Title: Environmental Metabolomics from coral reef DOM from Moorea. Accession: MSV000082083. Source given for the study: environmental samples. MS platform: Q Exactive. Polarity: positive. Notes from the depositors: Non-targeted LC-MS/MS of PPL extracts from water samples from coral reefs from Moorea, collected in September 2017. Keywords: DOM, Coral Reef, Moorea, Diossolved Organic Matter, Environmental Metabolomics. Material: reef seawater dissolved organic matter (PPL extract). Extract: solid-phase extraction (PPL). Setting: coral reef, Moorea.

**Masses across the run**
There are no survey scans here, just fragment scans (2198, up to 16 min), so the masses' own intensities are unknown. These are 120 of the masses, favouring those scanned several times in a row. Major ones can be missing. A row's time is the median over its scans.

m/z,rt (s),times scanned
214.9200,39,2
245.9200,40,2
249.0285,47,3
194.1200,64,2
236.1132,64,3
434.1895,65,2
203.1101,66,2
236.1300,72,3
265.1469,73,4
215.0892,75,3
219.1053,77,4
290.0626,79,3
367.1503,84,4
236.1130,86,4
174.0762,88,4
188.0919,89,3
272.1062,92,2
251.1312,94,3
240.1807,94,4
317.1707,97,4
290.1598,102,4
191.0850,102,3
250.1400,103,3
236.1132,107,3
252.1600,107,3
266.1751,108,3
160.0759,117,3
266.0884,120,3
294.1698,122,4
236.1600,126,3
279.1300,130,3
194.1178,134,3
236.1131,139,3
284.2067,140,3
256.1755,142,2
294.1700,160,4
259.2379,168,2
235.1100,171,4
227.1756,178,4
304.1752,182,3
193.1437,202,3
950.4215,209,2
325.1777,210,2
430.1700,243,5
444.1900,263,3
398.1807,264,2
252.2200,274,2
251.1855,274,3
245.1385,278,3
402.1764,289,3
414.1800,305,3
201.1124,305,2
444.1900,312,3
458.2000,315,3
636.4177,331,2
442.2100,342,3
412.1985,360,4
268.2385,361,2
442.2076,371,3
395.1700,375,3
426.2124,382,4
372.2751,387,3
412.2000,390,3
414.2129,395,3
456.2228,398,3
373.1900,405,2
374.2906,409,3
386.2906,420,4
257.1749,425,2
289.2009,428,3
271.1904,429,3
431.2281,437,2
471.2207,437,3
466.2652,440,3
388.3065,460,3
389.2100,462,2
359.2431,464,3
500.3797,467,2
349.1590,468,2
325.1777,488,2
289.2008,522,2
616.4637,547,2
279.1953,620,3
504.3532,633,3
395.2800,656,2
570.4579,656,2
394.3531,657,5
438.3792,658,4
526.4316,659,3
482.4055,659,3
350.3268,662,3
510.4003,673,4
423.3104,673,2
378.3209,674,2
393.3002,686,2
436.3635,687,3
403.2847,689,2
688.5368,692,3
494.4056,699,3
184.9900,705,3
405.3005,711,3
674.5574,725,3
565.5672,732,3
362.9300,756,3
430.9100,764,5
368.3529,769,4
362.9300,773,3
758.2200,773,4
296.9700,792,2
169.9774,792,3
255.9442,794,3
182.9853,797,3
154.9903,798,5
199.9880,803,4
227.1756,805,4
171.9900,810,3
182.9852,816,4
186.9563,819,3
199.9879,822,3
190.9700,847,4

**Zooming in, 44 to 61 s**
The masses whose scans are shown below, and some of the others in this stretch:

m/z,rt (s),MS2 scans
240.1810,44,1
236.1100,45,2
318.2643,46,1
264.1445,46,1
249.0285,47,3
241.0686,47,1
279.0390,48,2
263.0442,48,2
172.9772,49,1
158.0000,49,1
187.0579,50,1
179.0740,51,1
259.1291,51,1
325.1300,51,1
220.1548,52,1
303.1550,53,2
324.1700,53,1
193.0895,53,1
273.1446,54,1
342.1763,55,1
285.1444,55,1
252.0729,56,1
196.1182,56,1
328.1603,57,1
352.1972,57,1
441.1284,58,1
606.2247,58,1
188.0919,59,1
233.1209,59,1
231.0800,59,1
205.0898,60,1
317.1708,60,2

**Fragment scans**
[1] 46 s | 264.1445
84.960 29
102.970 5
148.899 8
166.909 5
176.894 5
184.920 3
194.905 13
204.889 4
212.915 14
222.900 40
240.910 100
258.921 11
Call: Reads as inorganic or metal-containing ion.

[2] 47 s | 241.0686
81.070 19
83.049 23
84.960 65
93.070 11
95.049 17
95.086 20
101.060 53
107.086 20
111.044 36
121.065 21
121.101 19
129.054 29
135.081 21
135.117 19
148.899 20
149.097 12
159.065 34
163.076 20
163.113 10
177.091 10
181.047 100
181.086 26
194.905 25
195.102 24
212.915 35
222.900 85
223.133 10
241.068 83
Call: Ion formula probably C9H14NaO6+.
Peak assignments: m/z 81.070 C6H9+; m/z 83.049 C5H7O+; m/z 93.070 C7H9+; m/z 95.049 C6H7O+; m/z 95.086 C7H11+; m/z 101.060 C5H9O2+; m/z 111.044 C6H7O2+; m/z 121.065 C8H9O+; m/z 129.054 C6H9O3+; m/z 159.065 C7H11O4+ (C2H3NaO2 lost); m/z 181.047 C7H10NaO4+ (C2H4O2 lost); m/z 241.068 precursor
Ranked candidates for C9H14O6 [M+Na]+: triacetin, CC(=O)OCC(COC(C)=O)OC(C)=O: 17%; 3-acetyloxy-2-(acetyloxymethyl)-2-methylpropanoic acid, CC(=O)OCC(C)(COC(C)=O)C(=O)O: 9%; not listed: 74%

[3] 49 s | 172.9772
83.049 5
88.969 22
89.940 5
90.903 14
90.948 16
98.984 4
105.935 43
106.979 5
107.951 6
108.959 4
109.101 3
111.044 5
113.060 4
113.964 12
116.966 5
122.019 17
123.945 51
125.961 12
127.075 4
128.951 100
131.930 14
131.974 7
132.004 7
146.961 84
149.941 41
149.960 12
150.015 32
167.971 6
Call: Reads as inorganic or metal-containing ion.

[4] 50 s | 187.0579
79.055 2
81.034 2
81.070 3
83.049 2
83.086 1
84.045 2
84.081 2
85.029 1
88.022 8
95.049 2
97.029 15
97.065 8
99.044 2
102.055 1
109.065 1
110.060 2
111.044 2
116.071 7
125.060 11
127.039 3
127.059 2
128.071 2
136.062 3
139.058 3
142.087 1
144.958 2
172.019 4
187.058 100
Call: By mass alone: 136.062 C5H6N5+, 110.060 C6H8NO+, 84.045 C4H6NO+.

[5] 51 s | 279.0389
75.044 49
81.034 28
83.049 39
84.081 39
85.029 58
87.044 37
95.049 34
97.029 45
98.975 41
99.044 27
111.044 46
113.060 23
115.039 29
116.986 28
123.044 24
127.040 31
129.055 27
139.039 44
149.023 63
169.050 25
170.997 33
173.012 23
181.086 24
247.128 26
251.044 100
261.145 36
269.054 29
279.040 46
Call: Likely calcium adduct ion: CaC8H15O8+.

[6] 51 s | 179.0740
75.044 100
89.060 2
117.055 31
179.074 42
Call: Ion C7H15O3S+, likely [M]+ of C7H15O3S; structure open.
Peak assignments: m/z 75.044 C3H7O2+; m/z 117.055 C5H9O3+ (C2H6S lost); m/z 179.074 precursor
Ranked candidates for C7H15O3S [M]+: (4-carboxy-3-hydroxybutyl)-dimethylsulfanium, C[S+](C)CCC(O)CC(=O)O: 8%; COC(=O)CC(O)C[S+](C)C (in silico): 7%; COC(=O)C(O)CC[S+](C)C (in silico): 6%; not listed: 79%

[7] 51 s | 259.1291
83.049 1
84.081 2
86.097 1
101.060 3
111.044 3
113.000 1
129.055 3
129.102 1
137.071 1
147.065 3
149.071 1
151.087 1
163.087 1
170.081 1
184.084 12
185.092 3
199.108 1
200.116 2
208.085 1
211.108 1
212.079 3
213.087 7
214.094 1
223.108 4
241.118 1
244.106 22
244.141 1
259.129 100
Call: The ion is C11H19N2O5+.
Peak assignments: m/z 84.081 C5H10N+; m/z 101.060 C5H9O2+; m/z 111.044 C6H7O2+; m/z 129.055 C6H9O3+; m/z 147.065 C6H11O4+; m/z 151.087 C8H11N2O+; m/z 163.087 C9H11N2O+; m/z 170.081 C8H12NO3+ (C3H7NO2 lost); m/z 184.084 C8H12N2O3+•; m/z 185.092 C8H13N2O3+ (C3H6O2 lost); m/z 199.108 C9H15N2O3+ (C2H4O2 lost); m/z 211.108 C10H15N2O3+ (CH4O2 lost); m/z 212.079 C9H12N2O4+•; m/z 213.087 C9H13N2O4+ (C2H6O lost); m/z 223.108 C11H15N2O3+ (2 H2O lost); m/z 241.118 C11H17N2O4+ (H2O lost); m/z 244.106 C10H16N2O5+•; m/z 259.129 precursor

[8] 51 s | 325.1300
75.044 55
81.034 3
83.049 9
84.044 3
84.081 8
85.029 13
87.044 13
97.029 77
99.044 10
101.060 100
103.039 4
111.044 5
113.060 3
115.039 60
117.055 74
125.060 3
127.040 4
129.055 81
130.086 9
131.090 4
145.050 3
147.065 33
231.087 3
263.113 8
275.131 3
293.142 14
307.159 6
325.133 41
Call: Formula candidates: C17H17N4O3+ 0.66. The first would be C17H16N4O3 as [M+H]+. Under C17H17N4O3+: fragment formulas: 129.055 C6H9O3+, 117.055 C5H9O3+, 115.039 C5H7O3+, 111.044 C6H7O2+, 103.039 C4H7O3+, 101.060 C5H9O2+, 99.044 C5H7O2+, 97.029 C5H5O2+, 87.044 C4H7O2+, 85.029 C4H5O2+, 84.081 C5H10N+, 83.049 C5H7O+, 75.044 C3H7O2+.

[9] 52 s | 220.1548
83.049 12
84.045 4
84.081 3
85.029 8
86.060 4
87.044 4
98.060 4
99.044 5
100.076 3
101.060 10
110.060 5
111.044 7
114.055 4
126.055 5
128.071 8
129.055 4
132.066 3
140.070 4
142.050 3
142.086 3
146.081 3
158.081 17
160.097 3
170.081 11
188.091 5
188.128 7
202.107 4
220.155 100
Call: Ion formula probably C10H22NO4+.
Peak assignments: m/z 83.049 C5H7O+; m/z 84.045 C4H6NO+; m/z 84.081 C5H10N+; m/z 85.029 C4H5O2+; m/z 86.060 C4H8NO+; m/z 87.044 C4H7O2+; m/z 98.060 C5H8NO+; m/z 99.044 C5H7O2+; m/z 100.076 C5H10NO+; m/z 101.060 C5H9O2+; m/z 110.060 C6H8NO+; m/z 111.044 C6H7O2+; m/z 114.055 C5H8NO2+; m/z 132.066 C5H10NO3+ (C5H12O lost); m/z 140.070 C7H10NO2+; m/z 142.086 C7H12NO2+; m/z 146.081 C6H12NO3+ (C4H10O lost); m/z 158.081 C7H12NO3+; m/z 160.097 C7H14NO3+ (C3H8O lost); m/z 188.128 C9H18NO3+ (CH4O lost); m/z 220.155 precursor

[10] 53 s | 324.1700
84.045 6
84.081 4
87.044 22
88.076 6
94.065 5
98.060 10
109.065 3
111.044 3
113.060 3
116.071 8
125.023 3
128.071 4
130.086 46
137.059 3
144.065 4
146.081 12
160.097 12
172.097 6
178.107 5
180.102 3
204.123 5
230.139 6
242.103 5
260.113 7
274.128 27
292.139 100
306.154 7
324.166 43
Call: By mass alone: 172.097 C8H14NO3+, 160.097 C7H14NO3+, 146.081 C6H12NO3+, 130.086 C6H12NO2+, 116.071 C5H10NO2+, 98.060 C5H8NO+, 94.065 C6H8N+, 88.076 C4H10NO+, 87.044 C4H7O2+, 84.045 C4H6NO+.

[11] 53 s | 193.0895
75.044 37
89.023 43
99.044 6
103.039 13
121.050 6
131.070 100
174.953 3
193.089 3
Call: Ion C8H17O3S+, likely [M]+ of C8H17O3S; structure open.
Peak assignments: m/z 75.044 C3H7O2+; m/z 89.023 C3H5O3+; m/z 99.044 C5H7O2+; m/z 103.039 C4H7O3+ (C4H10S lost); m/z 131.070 C6H11O3+ (C2H6S lost); m/z 193.089 precursor
Ranked candidates for C8H17O3S [M]+: COC(=O)C(O)CCC[S+](C)C (in silico): 12%; COC(=O)C(CC[S+](C)C)OC (in silico): 3%; not listed: 85%

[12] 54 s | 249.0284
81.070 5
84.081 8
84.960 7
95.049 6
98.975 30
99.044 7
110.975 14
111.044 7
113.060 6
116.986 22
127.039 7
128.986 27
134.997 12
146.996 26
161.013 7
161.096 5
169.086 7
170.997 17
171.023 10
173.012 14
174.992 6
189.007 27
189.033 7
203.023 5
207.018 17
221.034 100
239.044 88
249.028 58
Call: Likely calcium adduct ion: CaC7H13O7+.

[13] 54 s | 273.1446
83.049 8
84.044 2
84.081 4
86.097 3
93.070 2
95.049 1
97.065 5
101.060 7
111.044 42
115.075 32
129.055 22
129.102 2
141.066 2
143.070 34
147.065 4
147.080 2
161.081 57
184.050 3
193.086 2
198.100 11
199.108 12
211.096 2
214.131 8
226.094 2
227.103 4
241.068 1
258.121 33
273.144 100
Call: Ion formula probably C12H21N2O5+.
Peak assignments: m/z 83.049 C5H7O+; m/z 84.081 C5H10N+; m/z 86.097 C5H12N+; m/z 97.065 C6H9O+; m/z 101.060 C5H9O2+; m/z 111.044 C6H7O2+; m/z 115.075 C6H11O2+; m/z 129.055 C6H9O3+; m/z 143.070 C7H11O3+; m/z 147.065 C6H11O4+; m/z 147.080 C10H11O+; m/z 161.081 C7H13O4+; m/z 198.100 C9H14N2O3+•; m/z 199.108 C9H15N2O3+ (C3H6O2 lost); m/z 227.103 C10H15N2O4+ (C2H6O lost); m/z 258.121 C11H18N2O5+•; m/z 273.144 precursor

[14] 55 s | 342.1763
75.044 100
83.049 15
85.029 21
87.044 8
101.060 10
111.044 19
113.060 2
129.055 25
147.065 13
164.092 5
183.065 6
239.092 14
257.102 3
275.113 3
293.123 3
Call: Ion C13H28NO9+, likely [M+NH4]+ of C13H24O9; structure open. Class: Organooxygen compounds.
Peak assignments: m/z 75.044 C3H7O2+; m/z 83.049 C5H7O+; m/z 85.029 C4H5O2+; m/z 87.044 C4H7O2+; m/z 101.060 C5H9O2+; m/z 111.044 C6H7O2+; m/z 129.055 C6H9O3+; m/z 147.065 C6H11O4+; m/z 164.092 C6H14NO4+; m/z 183.065 C9H11O4+; m/z 239.092 C12H15O5+

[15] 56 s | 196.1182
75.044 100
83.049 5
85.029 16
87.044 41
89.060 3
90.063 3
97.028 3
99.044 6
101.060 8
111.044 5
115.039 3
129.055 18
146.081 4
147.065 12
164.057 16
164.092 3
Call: The ion is C7H18NO5+. Class: Organooxygen compounds.
Peak assignments: m/z 75.044 C3H7O2+; m/z 83.049 C5H7O+; m/z 85.029 C4H5O2+; m/z 87.044 C4H7O2+; m/z 99.044 C5H7O2+; m/z 101.060 C5H9O2+; m/z 111.044 C6H7O2+; m/z 129.055 C6H9O3+; m/z 147.065 C6H11O4+

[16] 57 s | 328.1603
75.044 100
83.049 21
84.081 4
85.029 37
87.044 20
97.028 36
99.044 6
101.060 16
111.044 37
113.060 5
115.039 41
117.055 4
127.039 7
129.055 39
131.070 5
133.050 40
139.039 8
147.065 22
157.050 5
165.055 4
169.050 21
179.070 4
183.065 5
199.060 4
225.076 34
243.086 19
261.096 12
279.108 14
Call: Ion C12H26NO9+, likely [M+NH4]+ of C12H22O9; structure open. Class: Organooxygen compounds.
Peak assignments: m/z 75.044 C3H7O2+; m/z 83.049 C5H7O+; m/z 85.029 C4H5O2+; m/z 87.044 C4H7O2+; m/z 97.028 C5H5O2+; m/z 99.044 C5H7O2+; m/z 101.060 C5H9O2+; m/z 111.044 C6H7O2+; m/z 113.060 C6H9O2+; m/z 115.039 C5H7O3+; m/z 127.039 C6H7O3+; m/z 129.055 C6H9O3+; m/z 131.070 C6H11O3+; m/z 133.050 C5H9O4+; m/z 139.039 C7H7O3+; m/z 147.065 C6H11O4+; m/z 157.050 C7H9O4+; m/z 165.055 C9H9O3+; m/z 169.050 C8H9O4+; m/z 183.065 C9H11O4+; m/z 225.076 C11H13O5+; m/z 243.086 C11H15O6+; m/z 261.096 C11H17O7+; m/z 279.108 C11H19O8+

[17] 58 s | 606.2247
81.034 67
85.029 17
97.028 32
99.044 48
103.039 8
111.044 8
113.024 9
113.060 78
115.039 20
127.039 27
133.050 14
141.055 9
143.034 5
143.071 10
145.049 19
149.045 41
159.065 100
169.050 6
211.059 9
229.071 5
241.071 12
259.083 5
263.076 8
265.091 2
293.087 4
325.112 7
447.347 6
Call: Ion formula probably C22H40NO18+.
Peak assignments: m/z 81.034 C5H5O+; m/z 85.029 C4H5O2+; m/z 97.028 C5H5O2+; m/z 99.044 C5H7O2+; m/z 103.039 C4H7O3+; m/z 111.044 C6H7O2+; m/z 113.024 C5H5O3+; m/z 113.060 C6H9O2+; m/z 115.039 C5H7O3+; m/z 127.039 C6H7O3+; m/z 133.050 C5H9O4+; m/z 141.055 C7H9O3+; m/z 143.034 C6H7O4+; m/z 143.071 C7H11O3+; m/z 145.049 C6H9O4+; m/z 149.045 C5H9O5+; m/z 159.065 C7H11O4+; m/z 169.050 C8H9O4+; m/z 229.071 C10H13O6+; m/z 241.071 C11H13O6+; m/z 263.076 C10H15O8+; m/z 293.087 C11H17O9+; m/z 325.112 C12H21O10+

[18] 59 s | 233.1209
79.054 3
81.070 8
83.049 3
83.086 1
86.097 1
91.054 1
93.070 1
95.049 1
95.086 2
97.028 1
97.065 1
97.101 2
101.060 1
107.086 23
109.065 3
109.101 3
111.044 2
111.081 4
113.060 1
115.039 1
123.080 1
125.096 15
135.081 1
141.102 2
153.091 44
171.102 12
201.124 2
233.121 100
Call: Formula only (level 4): ion C11H21O3S+; adduct uncertain.
Peak assignments: m/z 79.054 C6H7+; m/z 81.070 C6H9+; m/z 83.049 C5H7O+; m/z 95.086 C7H11+; m/z 107.086 C8H11+; m/z 109.065 C7H9O+; m/z 109.101 C8H13+; m/z 111.044 C6H7O2+; m/z 111.081 C7H11O+; m/z 125.096 C8H13O+; m/z 153.091 C9H13O2+; m/z 171.102 C9H15O3+ (C2H6S lost); m/z 233.121 precursor

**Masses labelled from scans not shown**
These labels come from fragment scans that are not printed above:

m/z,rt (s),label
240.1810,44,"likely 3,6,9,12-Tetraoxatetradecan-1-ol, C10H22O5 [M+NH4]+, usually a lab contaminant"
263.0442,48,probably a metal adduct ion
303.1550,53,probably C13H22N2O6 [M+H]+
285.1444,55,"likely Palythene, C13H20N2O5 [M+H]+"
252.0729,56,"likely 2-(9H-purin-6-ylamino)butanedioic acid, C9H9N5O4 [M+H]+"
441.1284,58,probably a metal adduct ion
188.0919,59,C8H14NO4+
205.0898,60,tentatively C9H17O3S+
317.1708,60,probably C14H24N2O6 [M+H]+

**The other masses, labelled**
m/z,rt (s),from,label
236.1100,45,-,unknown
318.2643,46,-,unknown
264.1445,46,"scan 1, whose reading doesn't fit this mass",unknown
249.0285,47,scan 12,probably a calcium adduct ion
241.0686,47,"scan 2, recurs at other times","tentatively C9H14NaO6+ (perhaps background, or a peak's tail)"
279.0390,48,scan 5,probably a calcium adduct ion
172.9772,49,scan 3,probably an inorganic or metal-containing ion
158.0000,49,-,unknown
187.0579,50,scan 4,unknown
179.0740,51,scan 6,probably C7H15O3S [M]+
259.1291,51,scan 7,C11H19N2O5+
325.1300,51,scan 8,unknown
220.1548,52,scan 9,tentatively C10H22NO4+
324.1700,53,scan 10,unknown
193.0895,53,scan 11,probably C8H17O3S [M]+
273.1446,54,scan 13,tentatively C12H21N2O5+
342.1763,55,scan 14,probably C13H24O9 [M+NH4]+
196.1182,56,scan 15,C7H18NO5+
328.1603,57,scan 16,probably C12H22O9 [M+NH4]+
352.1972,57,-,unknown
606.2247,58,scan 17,tentatively C22H40NO18+
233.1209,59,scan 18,C11H21O3S+
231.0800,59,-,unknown